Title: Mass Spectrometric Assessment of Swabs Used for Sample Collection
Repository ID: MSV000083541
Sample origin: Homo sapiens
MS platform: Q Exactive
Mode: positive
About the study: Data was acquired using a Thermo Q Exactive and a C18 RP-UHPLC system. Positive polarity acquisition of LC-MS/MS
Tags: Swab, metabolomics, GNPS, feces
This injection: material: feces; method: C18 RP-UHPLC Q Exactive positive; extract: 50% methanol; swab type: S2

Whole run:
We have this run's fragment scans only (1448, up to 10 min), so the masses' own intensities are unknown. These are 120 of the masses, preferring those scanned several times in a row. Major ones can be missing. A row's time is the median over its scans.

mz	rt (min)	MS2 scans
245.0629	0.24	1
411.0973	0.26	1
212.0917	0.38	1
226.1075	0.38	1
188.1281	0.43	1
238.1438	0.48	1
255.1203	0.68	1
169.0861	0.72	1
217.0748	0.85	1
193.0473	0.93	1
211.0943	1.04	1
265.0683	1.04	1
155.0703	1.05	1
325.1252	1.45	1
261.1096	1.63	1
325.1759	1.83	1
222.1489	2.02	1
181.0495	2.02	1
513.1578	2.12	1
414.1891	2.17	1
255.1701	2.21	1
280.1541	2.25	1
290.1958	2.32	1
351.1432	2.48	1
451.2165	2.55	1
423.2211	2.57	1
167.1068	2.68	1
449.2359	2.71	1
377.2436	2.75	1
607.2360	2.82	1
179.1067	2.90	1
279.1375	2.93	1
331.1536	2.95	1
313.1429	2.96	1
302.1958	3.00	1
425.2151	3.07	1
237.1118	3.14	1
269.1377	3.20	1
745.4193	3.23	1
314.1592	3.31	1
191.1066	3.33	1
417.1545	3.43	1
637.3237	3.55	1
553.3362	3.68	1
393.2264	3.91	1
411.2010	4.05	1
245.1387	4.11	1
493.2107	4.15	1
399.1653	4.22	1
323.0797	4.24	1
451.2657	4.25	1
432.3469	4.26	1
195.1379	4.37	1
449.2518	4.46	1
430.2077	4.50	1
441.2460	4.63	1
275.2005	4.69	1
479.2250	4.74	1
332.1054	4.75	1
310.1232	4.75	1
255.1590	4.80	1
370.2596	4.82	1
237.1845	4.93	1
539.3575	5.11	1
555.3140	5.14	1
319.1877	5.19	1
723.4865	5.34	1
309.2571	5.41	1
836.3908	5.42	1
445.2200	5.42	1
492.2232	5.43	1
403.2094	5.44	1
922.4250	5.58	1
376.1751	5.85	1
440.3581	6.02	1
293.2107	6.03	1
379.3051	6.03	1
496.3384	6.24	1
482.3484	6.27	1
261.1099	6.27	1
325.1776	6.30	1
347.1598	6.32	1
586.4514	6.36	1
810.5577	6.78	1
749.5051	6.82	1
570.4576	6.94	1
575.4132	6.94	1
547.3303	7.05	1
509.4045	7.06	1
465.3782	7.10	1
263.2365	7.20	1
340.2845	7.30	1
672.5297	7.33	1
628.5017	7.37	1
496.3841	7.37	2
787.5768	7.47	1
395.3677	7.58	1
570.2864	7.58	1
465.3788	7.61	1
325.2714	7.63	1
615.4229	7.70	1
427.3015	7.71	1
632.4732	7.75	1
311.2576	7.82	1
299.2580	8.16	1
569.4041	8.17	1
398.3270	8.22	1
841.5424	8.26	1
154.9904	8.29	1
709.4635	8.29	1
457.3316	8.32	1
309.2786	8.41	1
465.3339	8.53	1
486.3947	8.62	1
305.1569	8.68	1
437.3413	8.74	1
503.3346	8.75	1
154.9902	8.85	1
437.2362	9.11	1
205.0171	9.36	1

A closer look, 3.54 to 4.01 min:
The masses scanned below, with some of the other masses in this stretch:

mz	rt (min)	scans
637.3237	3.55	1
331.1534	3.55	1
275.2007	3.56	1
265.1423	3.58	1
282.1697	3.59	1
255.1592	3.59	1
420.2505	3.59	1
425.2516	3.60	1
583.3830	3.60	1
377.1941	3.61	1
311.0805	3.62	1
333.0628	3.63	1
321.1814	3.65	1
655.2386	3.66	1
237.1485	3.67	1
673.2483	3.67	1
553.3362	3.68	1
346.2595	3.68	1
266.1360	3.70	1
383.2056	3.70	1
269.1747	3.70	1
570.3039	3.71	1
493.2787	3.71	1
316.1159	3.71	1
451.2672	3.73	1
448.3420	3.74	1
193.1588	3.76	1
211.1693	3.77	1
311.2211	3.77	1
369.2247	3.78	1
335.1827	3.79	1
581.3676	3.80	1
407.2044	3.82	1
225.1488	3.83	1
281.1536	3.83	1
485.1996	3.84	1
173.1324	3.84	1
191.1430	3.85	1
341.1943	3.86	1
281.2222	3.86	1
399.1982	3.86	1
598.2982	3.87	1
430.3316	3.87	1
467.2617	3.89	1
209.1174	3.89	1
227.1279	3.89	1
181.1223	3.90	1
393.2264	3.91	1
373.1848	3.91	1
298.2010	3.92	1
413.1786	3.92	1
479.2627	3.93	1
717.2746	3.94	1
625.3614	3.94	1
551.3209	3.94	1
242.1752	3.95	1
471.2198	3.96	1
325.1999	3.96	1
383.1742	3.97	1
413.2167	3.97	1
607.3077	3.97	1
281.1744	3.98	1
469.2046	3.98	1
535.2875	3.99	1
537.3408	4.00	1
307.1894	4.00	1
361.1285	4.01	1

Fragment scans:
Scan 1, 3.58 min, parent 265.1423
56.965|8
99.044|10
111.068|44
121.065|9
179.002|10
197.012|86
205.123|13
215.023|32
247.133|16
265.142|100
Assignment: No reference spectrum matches. No formula scored well. Precursor loses H2O to 247.133, C2H4O2 to 205.123. Fragments with one fitting formula: 99.044 C5H7O2+.

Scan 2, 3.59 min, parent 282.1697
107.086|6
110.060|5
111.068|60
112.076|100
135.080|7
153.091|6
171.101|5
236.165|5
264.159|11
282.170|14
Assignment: Composition C15H24NO4+; not identified further. Confidence 0.99.
Peaks:
m/z 282.170 C15H24NO4+ (precursor)
m/z 264.159 C15H22NO3+ loss of H2O
m/z 236.165 C14H22NO2+ loss of CH2O2
m/z 171.101 C9H15O3+
m/z 153.091 C9H13O2+
m/z 135.080 C9H11O+
m/z 112.076 C6H10NO+
m/z 110.060 C6H8NO+
m/z 107.086 C8H11+

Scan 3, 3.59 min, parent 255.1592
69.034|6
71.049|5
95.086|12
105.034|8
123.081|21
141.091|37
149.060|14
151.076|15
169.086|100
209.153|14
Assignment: Composition C14H23O4+; not identified further. Confidence 1.00.
Peaks:
m/z 209.153 C13H21O2+ loss of CH2O2
m/z 169.086 C9H13O3+ loss of C5H10O
m/z 151.076 C9H11O2+
m/z 141.091 C8H13O2+
m/z 123.081 C8H11O+
m/z 105.034 C7H5O+
m/z 95.086 C7H11+
m/z 71.049 C4H7O+
m/z 69.034 C4H5O+

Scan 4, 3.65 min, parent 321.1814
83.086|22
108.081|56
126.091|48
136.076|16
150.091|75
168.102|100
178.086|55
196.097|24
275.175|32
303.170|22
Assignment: Ion C17H25N2O4+, likely [M+H]+ of C17H24N2O4; structure open. Confidence 0.92.
Peaks:
m/z 303.170 C17H23N2O3+ loss of H2O
m/z 275.175 C16H23N2O2+ loss of CH2O2
m/z 196.097 C10H14NO3+
m/z 178.086 C10H12NO2+
m/z 168.102 C9H14NO2+
m/z 150.091 C9H12NO+
m/z 136.076 C8H10NO+
m/z 126.091 C7H12NO+
m/z 108.081 C7H10N+
m/z 83.086 C6H11+

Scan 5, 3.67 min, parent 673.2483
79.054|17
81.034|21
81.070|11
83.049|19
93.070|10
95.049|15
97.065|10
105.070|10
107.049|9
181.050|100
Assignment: Ion formula probably C34H41O14+. The call may need more than this one scan. Confidence 0.53.
Peaks:
m/z 181.050 C9H9O4+
m/z 107.049 C7H7O+
m/z 105.070 C8H9+
m/z 97.065 C6H9O+
m/z 95.049 C6H7O+
m/z 93.070 C7H9+
m/z 83.049 C5H7O+
m/z 81.070 C6H9+
m/z 81.034 C5H5O+
m/z 79.054 C6H7+

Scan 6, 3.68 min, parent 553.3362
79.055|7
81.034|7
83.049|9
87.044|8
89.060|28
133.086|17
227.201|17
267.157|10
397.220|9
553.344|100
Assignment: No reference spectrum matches. No formula scored well. Fragments with one fitting formula: 133.086 C6H13O3+, 89.060 C4H9O2+, 87.044 C4H7O2+, 83.049 C5H7O+, 81.034 C5H5O+, 79.055 C6H7+.

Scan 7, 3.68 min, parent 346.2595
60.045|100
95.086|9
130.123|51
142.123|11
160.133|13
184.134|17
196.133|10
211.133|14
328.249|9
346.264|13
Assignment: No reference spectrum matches. Ranked ion formulas (unconfirmed): C18H36NO5+, score 0.88. The first would be C18H35NO5 as [M+H]+. Under C18H36NO5+: fragment formulas: 328.249 C18H34NO4+, 184.134 C10H18NO2+, 160.133 C8H18NO2+, 142.123 C8H16NO+, 130.123 C7H16NO+, 95.086 C7H11+, 60.045 C2H6NO+.

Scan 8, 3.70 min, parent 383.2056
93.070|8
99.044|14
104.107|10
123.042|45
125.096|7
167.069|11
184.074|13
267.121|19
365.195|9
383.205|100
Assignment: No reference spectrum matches. No formula scored well. Precursor loses H2O to 365.195. Fragments with one fitting formula: 125.096 C8H13O+, 104.107 C5H14NO+, 99.044 C5H7O2+, 93.070 C7H9+.

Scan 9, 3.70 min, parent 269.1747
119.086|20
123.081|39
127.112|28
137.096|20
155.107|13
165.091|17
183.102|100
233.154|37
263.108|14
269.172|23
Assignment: Composition C15H25O4+; not identified further. Confidence 1.00.
Peaks:
m/z 269.172 C15H25O4+ (precursor)
m/z 233.154 C15H21O2+ loss of 2 H2O
m/z 183.102 C10H15O3+ loss of C5H10O
m/z 165.091 C10H13O2+
m/z 155.107 C9H15O2+
m/z 137.096 C9H13O+
m/z 127.112 C8H15O+
m/z 123.081 C8H11O+
m/z 119.086 C9H11+

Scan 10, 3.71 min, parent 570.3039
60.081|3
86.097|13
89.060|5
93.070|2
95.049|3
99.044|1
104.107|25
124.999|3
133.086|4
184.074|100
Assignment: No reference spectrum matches. Ranked ion formulas (unconfirmed): C25H49NO11P+, score 0.58; C30H45NNaO8+, score 0.33. Under C25H49NO11P+: peaks explained: 184.074 C5H15NO4P+, 89.060 C4H9O2+.

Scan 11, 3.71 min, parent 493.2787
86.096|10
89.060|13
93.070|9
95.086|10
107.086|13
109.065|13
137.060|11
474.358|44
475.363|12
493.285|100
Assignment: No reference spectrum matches. No formula scored well. Fragments with one fitting formula: 137.060 C8H9O2+, 109.065 C7H9O+, 107.086 C8H11+, 95.086 C7H11+, 93.070 C7H9+, 89.060 C4H9O2+, 86.096 C5H12N+.

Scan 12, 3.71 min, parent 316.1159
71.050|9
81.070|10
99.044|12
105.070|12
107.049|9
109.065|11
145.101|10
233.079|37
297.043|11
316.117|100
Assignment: Ion formula probably C15H19NNaO5+. Another ion of the same compound would help confirm this. Confidence 0.80.
Peaks:
m/z 316.117 C15H19NNaO5+ (precursor)
m/z 233.079 C11H14NaO4+ loss of C4H5NO
m/z 145.101 C11H13+
m/z 109.065 C7H9O+
m/z 107.049 C7H7O+
m/z 105.070 C8H9+
m/z 99.044 C5H7O2+
m/z 81.070 C6H9+
m/z 71.050 C4H7O+

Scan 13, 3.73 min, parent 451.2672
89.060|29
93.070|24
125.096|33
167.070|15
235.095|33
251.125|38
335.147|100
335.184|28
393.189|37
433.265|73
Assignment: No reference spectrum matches. No formula scored well. Fragments with one fitting formula: 125.096 C8H13O+, 93.070 C7H9+, 89.060 C4H9O2+.

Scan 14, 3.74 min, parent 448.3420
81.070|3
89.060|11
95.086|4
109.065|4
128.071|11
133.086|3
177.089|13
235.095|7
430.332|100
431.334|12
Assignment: Composition C27H46NO4+; not identified further. Confidence 0.94.
Peaks:
m/z 430.332 C27H44NO3+ loss of H2O
m/z 128.071 C6H10NO2+

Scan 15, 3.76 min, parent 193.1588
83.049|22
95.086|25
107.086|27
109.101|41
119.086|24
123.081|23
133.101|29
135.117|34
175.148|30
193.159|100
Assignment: Composition C13H21O+; not identified further. Confidence 1.00.
Peaks:
m/z 193.159 C13H21O+ (precursor)
m/z 175.148 C13H19+ loss of H2O
m/z 135.117 C10H15+ loss of C3H6O
m/z 133.101 C10H13+ loss of C3H8O
m/z 123.081 C8H11O+ loss of C5H10
m/z 119.086 C9H11+ loss of C4H10O
m/z 109.101 C8H13+ loss of C5H8O
m/z 107.086 C8H11+ loss of C5H10O
m/z 95.086 C7H11+ loss of C6H10O
m/z 83.049 C5H7O+

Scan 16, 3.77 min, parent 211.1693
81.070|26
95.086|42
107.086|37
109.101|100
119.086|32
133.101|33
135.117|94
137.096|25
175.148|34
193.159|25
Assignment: Composition C13H23O2+; not identified further. Confidence 1.00.
Peaks:
m/z 193.159 C13H21O+ loss of H2O
m/z 175.148 C13H19+ loss of 2 H2O
m/z 137.096 C9H13O+ loss of C4H10O
m/z 135.117 C10H15+ loss of C3H8O2
m/z 133.101 C10H13+
m/z 109.101 C8H13+
m/z 107.086 C8H11+
m/z 95.086 C7H11+
m/z 81.070 C6H9+

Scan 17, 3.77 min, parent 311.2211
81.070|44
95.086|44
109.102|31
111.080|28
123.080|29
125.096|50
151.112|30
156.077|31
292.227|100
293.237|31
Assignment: Composition C18H31O4+; not identified further. Confidence 0.99.
Peaks:
m/z 151.112 C10H15O+
m/z 125.096 C8H13O+
m/z 123.080 C8H11O+
m/z 111.080 C7H11O+
m/z 109.102 C8H13+
m/z 95.086 C7H11+
m/z 81.070 C6H9+

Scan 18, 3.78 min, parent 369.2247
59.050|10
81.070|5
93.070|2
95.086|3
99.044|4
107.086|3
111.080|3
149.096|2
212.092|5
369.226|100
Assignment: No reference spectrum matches. No formula scored well. Fragments with one fitting formula: 149.096 C10H13O+, 111.080 C7H11O+, 107.086 C8H11+, 99.044 C5H7O2+, 95.086 C7H11+, 93.070 C7H9+, 81.070 C6H9+, 59.050 C3H7O+.

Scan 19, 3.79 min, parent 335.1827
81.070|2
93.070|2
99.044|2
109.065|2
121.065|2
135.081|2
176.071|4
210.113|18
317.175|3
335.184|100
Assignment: Ion C17H28NaO5+, likely [M+Na]+ of C17H28O5; structure open.

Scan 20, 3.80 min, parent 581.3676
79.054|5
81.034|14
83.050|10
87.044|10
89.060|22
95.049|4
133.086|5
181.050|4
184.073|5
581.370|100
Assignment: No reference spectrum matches. No formula scored well. Fragments with one fitting formula: 133.086 C6H13O3+, 95.049 C6H7O+, 89.060 C4H9O2+, 87.044 C4H7O2+, 83.050 C5H7O+, 81.034 C5H5O+, 79.054 C6H7+.

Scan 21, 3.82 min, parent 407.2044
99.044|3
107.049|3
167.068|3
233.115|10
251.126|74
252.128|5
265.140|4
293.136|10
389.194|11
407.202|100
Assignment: Ion C20H32NaO7+, likely [M+Na]+ of C20H32O7; structure open. This scan alone may not settle the call. Confidence 0.75.
Peaks:
m/z 407.202 C20H32NaO7+ (precursor)
m/z 389.194 C20H30NaO6+ loss of H2O
m/z 293.136 C14H22NaO5+
m/z 265.140 C13H22NaO4+
m/z 251.126 C12H20NaO4+
m/z 233.115 C12H18NaO3+
m/z 167.068 C7H12NaO3+
m/z 107.049 C7H7O+

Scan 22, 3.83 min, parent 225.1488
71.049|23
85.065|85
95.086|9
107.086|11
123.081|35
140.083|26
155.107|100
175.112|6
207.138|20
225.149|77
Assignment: Composition C13H21O3+; not identified further. Confidence 1.00.
Peaks:
m/z 225.149 C13H21O3+ (precursor)
m/z 207.138 C13H19O2+ loss of H2O
m/z 175.112 C12H15O+
m/z 155.107 C9H15O2+ loss of C4H6O
m/z 123.081 C8H11O+
m/z 107.086 C8H11+
m/z 95.086 C7H11+
m/z 85.065 C5H9O+
m/z 71.049 C4H7O+

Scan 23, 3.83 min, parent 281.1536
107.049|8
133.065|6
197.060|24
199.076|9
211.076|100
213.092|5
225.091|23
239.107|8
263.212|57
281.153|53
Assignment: Ion C19H21O2+, likely [M+H]+ of C19H20O2; structure open. Confidence 0.77.
Peaks:
m/z 281.153 C19H21O2+ (precursor)
m/z 239.107 C16H15O2+ loss of C3H6
m/z 225.091 C15H13O2+ loss of C4H8
m/z 213.092 C14H13O2+ loss of C5H8
m/z 211.076 C14H11O2+ loss of C5H10
m/z 199.076 C13H11O2+ loss of C6H10
m/z 197.060 C13H9O2+ loss of C6H12
m/z 133.065 C9H9O+
m/z 107.049 C7H7O+
Candidates for C19H20O2 [M+H]+, with the chance of each:
Oc1ccc2cc1-c1cc(ccc1O)CCCC=CCC2 (in silico) 7%
Oc1ccc2cc1Oc1ccc(cc1)CCCC=CCC2 4%
none of these 89%

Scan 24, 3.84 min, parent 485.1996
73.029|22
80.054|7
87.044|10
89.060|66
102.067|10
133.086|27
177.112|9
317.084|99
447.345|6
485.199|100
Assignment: Ion formula probably C21H34NaO11+. Confidence 0.80.
Peaks:
m/z 485.199 C21H34NaO11+ (precursor)
m/z 317.084 C11H18NaO9+
m/z 177.112 C8H17O4+
m/z 133.086 C6H13O3+
m/z 89.060 C4H9O2+
m/z 87.044 C4H7O2+
m/z 73.029 C3H5O2+

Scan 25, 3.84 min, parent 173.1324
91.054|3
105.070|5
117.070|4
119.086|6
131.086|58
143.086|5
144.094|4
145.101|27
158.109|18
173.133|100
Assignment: Composition C13H17+; not identified further. Confidence 1.00.
Peaks:
m/z 173.133 C13H17+ (precursor)
m/z 158.109 C12H14+•
m/z 145.101 C11H13+ loss of C2H4
m/z 143.086 C11H11+ loss of C2H6
m/z 131.086 C10H11+ loss of C3H6
m/z 119.086 C9H11+ loss of C4H6
m/z 117.070 C9H9+ loss of C4H8
m/z 105.070 C8H9+ loss of C5H8
m/z 91.054 C7H7+ loss of C6H10

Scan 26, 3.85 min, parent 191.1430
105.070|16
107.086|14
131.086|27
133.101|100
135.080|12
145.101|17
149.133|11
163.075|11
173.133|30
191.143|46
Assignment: Composition C13H19O+; not identified further. Confidence 1.00.
Peaks:
m/z 191.143 C13H19O+ (precursor)
m/z 173.133 C13H17+ loss of H2O
m/z 149.133 C11H17+ loss of C2H2O
m/z 145.101 C11H13+ loss of C2H6O
m/z 135.080 C9H11O+ loss of C4H8
m/z 133.101 C10H13+ loss of C3H6O
m/z 131.086 C10H11+ loss of C3H8O
m/z 107.086 C8H11+ loss of C5H8O
m/z 105.070 C8H9+ loss of C5H10O

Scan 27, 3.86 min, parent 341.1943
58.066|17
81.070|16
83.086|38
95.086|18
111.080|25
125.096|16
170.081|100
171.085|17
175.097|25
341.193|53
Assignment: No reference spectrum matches. No formula scored well. Fragments with one fitting formula: 125.096 C8H13O+, 111.080 C7H11O+, 95.086 C7H11+, 83.086 C6H11+, 81.070 C6H9+, 58.066 C3H8N+.

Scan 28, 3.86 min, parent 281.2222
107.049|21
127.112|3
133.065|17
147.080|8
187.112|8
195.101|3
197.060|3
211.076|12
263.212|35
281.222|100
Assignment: Ion C16H29N2O2+, likely [M+H]+ of C16H28N2O2; structure open. Confidence 0.78.
Peaks:
m/z 281.222 C16H29N2O2+ (precursor)
m/z 263.212 C16H27N2O+ loss of H2O
m/z 147.080 C10H11O+
m/z 133.065 C9H9O+
m/z 127.112 C8H15O+
m/z 107.049 C7H7O+

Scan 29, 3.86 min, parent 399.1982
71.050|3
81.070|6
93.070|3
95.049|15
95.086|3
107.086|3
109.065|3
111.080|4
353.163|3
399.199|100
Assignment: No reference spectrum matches. Ranked ion formulas (unconfirmed): C18H32NaO8+, score 0.16. Fragments with one fitting formula: 111.080 C7H11O+, 109.065 C7H9O+, 107.086 C8H11+, 95.086 C7H11+, 95.049 C6H7O+, 93.070 C7H9+, 81.070 C6H9+, 71.050 C4H7O+.

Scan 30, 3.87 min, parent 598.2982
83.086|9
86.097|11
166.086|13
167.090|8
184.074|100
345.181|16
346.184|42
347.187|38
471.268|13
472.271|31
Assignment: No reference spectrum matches. No formula scored well. Fragments with one fitting formula: 86.097 C5H12N+, 83.086 C6H11+.

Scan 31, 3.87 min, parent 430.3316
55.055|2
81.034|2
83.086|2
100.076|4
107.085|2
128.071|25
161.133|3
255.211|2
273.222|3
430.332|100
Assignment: Composition C27H44NO3+; not identified further. Confidence 1.00.
Peaks:
m/z 430.332 C27H44NO3+ (precursor)
m/z 273.222 C19H29O+
m/z 255.211 C19H27+
m/z 161.133 C12H17+
m/z 128.071 C6H10NO2+
m/z 107.085 C8H11+
m/z 100.076 C5H10NO+
m/z 83.086 C6H11+
m/z 81.034 C5H5O+
m/z 55.055 C4H7+

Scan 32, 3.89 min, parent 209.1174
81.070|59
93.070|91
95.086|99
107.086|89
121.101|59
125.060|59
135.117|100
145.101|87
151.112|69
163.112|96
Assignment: Composition C12H17O3+; not identified further. Confidence 1.00.
Peaks:
m/z 163.112 C11H15O+ loss of CH2O2
m/z 151.112 C10H15O+ loss of C2H2O2
m/z 145.101 C11H13+ loss of CH2O2 + H2O
m/z 135.117 C10H15+ loss of C2H2O3
m/z 125.060 C7H9O2+ loss of C5H8O
m/z 121.101 C9H13+ loss of C3H4O3
m/z 107.086 C8H11+
m/z 95.086 C7H11+
m/z 93.070 C7H9+
m/z 81.070 C6H9+

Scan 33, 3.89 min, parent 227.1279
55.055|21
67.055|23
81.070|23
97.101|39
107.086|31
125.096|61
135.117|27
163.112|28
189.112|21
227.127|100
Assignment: Composition C12H19O4+; not identified further. Confidence 1.00.
Peaks:
m/z 227.127 C12H19O4+ (precursor)
m/z 189.112 C9H17O4+ loss of C3H2
m/z 163.112 C11H15O+ loss of CH2O2 + H2O
m/z 135.117 C10H15+ loss of C2H4O4
m/z 125.096 C8H13O+
m/z 107.086 C8H11+
m/z 97.101 C7H13+
m/z 81.070 C6H9+
m/z 67.055 C5H7+
m/z 55.055 C4H7+

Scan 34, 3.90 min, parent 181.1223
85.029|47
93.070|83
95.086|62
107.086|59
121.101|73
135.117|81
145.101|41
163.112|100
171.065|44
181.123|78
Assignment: Composition C11H17O2+; not identified further. Confidence 1.00.
Peaks:
m/z 181.123 C11H17O2+ (precursor)
m/z 163.112 C11H15O+ loss of H2O
m/z 145.101 C11H13+ loss of 2 H2O
m/z 135.117 C10H15+ loss of CH2O2
m/z 121.101 C9H13+ loss of C2H4O2
m/z 107.086 C8H11+ loss of C3H6O2
m/z 95.086 C7H11+ loss of C4H6O2
m/z 93.070 C7H9+ loss of C4H8O2
m/z 85.029 C4H5O2+ loss of C7H12

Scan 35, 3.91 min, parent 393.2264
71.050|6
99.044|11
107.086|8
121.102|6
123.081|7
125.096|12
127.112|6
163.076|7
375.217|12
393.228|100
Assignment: Level 4: C22H33O6+.
Peaks:
m/z 393.228 C22H33O6+ (precursor)
m/z 375.217 C22H31O5+ loss of H2O
m/z 163.076 C10H11O2+
m/z 127.112 C8H15O+
m/z 125.096 C8H13O+
m/z 123.081 C8H11O+
m/z 121.102 C9H13+
m/z 107.086 C8H11+
m/z 99.044 C5H7O2+
m/z 71.050 C4H7O+

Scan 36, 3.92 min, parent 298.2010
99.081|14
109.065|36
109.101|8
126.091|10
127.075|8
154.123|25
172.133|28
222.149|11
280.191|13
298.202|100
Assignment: Composition C16H28NO4+; not identified further. Confidence 1.00.
Peaks:
m/z 298.202 C16H28NO4+ (precursor)
m/z 280.191 C16H26NO3+ loss of H2O
m/z 222.149 C13H20NO2+ loss of C3H8O2
m/z 172.133 C9H18NO2+
m/z 154.123 C9H16NO+
m/z 127.075 C7H11O2+
m/z 126.091 C7H12NO+
m/z 109.101 C8H13+
m/z 109.065 C7H9O+
m/z 99.081 C6H11O+

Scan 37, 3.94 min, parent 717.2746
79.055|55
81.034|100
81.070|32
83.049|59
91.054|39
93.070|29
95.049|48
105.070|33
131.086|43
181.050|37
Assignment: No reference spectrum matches. Ranked ion formulas (unconfirmed): C36H45O15+, score 0.71. The first would be C36H44O15 as [M+H]+. Under C36H45O15+: peaks explained: 181.050 C9H9O4+, 131.086 C10H11+, 105.070 C8H9+, 95.049 C6H7O+, 93.070 C7H9+, 91.054 C7H7+, 83.049 C5H7O+, 81.070 C6H9+, 81.034 C5H5O+, 79.055 C6H7+.

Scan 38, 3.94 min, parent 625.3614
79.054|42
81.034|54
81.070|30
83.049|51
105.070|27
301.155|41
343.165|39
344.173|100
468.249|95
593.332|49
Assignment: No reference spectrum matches. No formula scored well. Fragments with one fitting formula: 105.070 C8H9+, 83.049 C5H7O+, 81.070 C6H9+, 81.034 C5H5O+, 79.054 C6H7+.

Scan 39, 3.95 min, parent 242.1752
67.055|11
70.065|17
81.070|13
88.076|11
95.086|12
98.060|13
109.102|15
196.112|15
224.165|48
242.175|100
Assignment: Composition C13H24NO3+; not identified further. Confidence 0.95.
Peaks:
m/z 242.175 C13H24NO3+ (precursor)
m/z 224.165 C13H22NO2+ loss of H2O
m/z 109.102 C8H13+
m/z 98.060 C5H8NO+
m/z 95.086 C7H11+
m/z 88.076 C4H10NO+
m/z 81.070 C6H9+
m/z 70.065 C4H8N+
m/z 67.055 C5H7+

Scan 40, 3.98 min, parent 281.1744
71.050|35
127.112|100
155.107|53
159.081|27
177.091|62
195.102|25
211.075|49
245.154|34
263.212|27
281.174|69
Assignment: Ion C16H25O4+, likely [M+H]+ of C16H24O4; structure open. Confidence 0.91.
Peaks:
m/z 281.174 C16H25O4+ (precursor)
m/z 245.154 C16H21O2+ loss of 2 H2O
m/z 195.102 C11H15O3+ loss of C5H10O
m/z 177.091 C11H13O2+
m/z 155.107 C9H15O2+
m/z 127.112 C8H15O+
m/z 71.050 C4H7O+

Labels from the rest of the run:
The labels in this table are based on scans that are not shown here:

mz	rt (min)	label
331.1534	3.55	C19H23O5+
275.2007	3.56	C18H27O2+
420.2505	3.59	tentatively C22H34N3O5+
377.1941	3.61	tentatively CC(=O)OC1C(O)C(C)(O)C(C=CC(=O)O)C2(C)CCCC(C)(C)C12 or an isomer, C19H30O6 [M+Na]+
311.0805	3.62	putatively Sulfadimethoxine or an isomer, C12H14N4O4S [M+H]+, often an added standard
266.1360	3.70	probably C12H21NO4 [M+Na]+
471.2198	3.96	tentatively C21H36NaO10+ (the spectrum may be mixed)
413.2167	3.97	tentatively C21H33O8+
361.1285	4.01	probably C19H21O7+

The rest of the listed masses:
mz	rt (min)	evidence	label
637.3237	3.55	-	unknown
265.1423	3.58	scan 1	unknown
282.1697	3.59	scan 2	C15H24NO4+
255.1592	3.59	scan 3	C14H23O4+
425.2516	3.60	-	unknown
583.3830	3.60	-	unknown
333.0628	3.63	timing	probably [M+Na]+ of the molecule that gives 311.0805 (putatively Sulfadimethoxine or an isomer), often an added standard
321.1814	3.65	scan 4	probably C17H24N2O4 [M+H]+
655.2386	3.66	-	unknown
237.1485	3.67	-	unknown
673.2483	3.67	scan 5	tentatively C34H41O14+
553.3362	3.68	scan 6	unknown
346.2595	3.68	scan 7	unknown
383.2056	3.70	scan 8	unknown
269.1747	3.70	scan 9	C15H25O4+
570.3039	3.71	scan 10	unknown
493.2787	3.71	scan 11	unknown
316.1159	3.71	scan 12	tentatively C15H19NNaO5+
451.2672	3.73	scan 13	unknown
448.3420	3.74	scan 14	C27H46NO4+
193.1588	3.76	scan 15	C13H21O+
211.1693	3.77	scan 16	C13H23O2+
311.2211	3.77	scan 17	C18H31O4+
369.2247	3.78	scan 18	unknown
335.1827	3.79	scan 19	probably C17H28O5 [M+Na]+
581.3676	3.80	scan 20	unknown
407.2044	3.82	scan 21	probably C20H32O7 [M+Na]+
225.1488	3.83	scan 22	C13H21O3+
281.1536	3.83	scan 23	probably C19H20O2 [M+H]+
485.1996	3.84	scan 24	tentatively C21H34NaO11+
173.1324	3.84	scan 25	C13H17+
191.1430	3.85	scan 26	C13H19O+
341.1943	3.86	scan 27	unknown
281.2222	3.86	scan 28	probably C16H28N2O2 [M+H]+
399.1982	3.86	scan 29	unknown
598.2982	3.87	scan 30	unknown
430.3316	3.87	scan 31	C27H44NO3+
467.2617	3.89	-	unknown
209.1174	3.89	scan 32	C12H17O3+
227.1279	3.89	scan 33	C12H19O4+
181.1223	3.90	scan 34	C11H17O2+
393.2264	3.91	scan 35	C22H33O6+
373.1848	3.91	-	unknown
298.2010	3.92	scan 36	C16H28NO4+
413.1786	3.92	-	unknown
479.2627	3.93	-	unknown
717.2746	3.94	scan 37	unknown
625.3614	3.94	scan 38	unknown
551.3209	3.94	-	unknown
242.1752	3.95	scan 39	C13H24NO3+
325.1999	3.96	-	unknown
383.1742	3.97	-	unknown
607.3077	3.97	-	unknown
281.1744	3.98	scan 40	probably C16H24O4 [M+H]+
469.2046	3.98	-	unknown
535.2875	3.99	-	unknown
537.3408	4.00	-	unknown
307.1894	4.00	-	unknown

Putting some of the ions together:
- At 3.62 min, 2 masses probably come from one molecule, putatively Sulfadimethoxine or an isomer (C12H14N4O4S), often an added standard: 311.0805 [M+H]+ and 333.0628 [M+Na]+.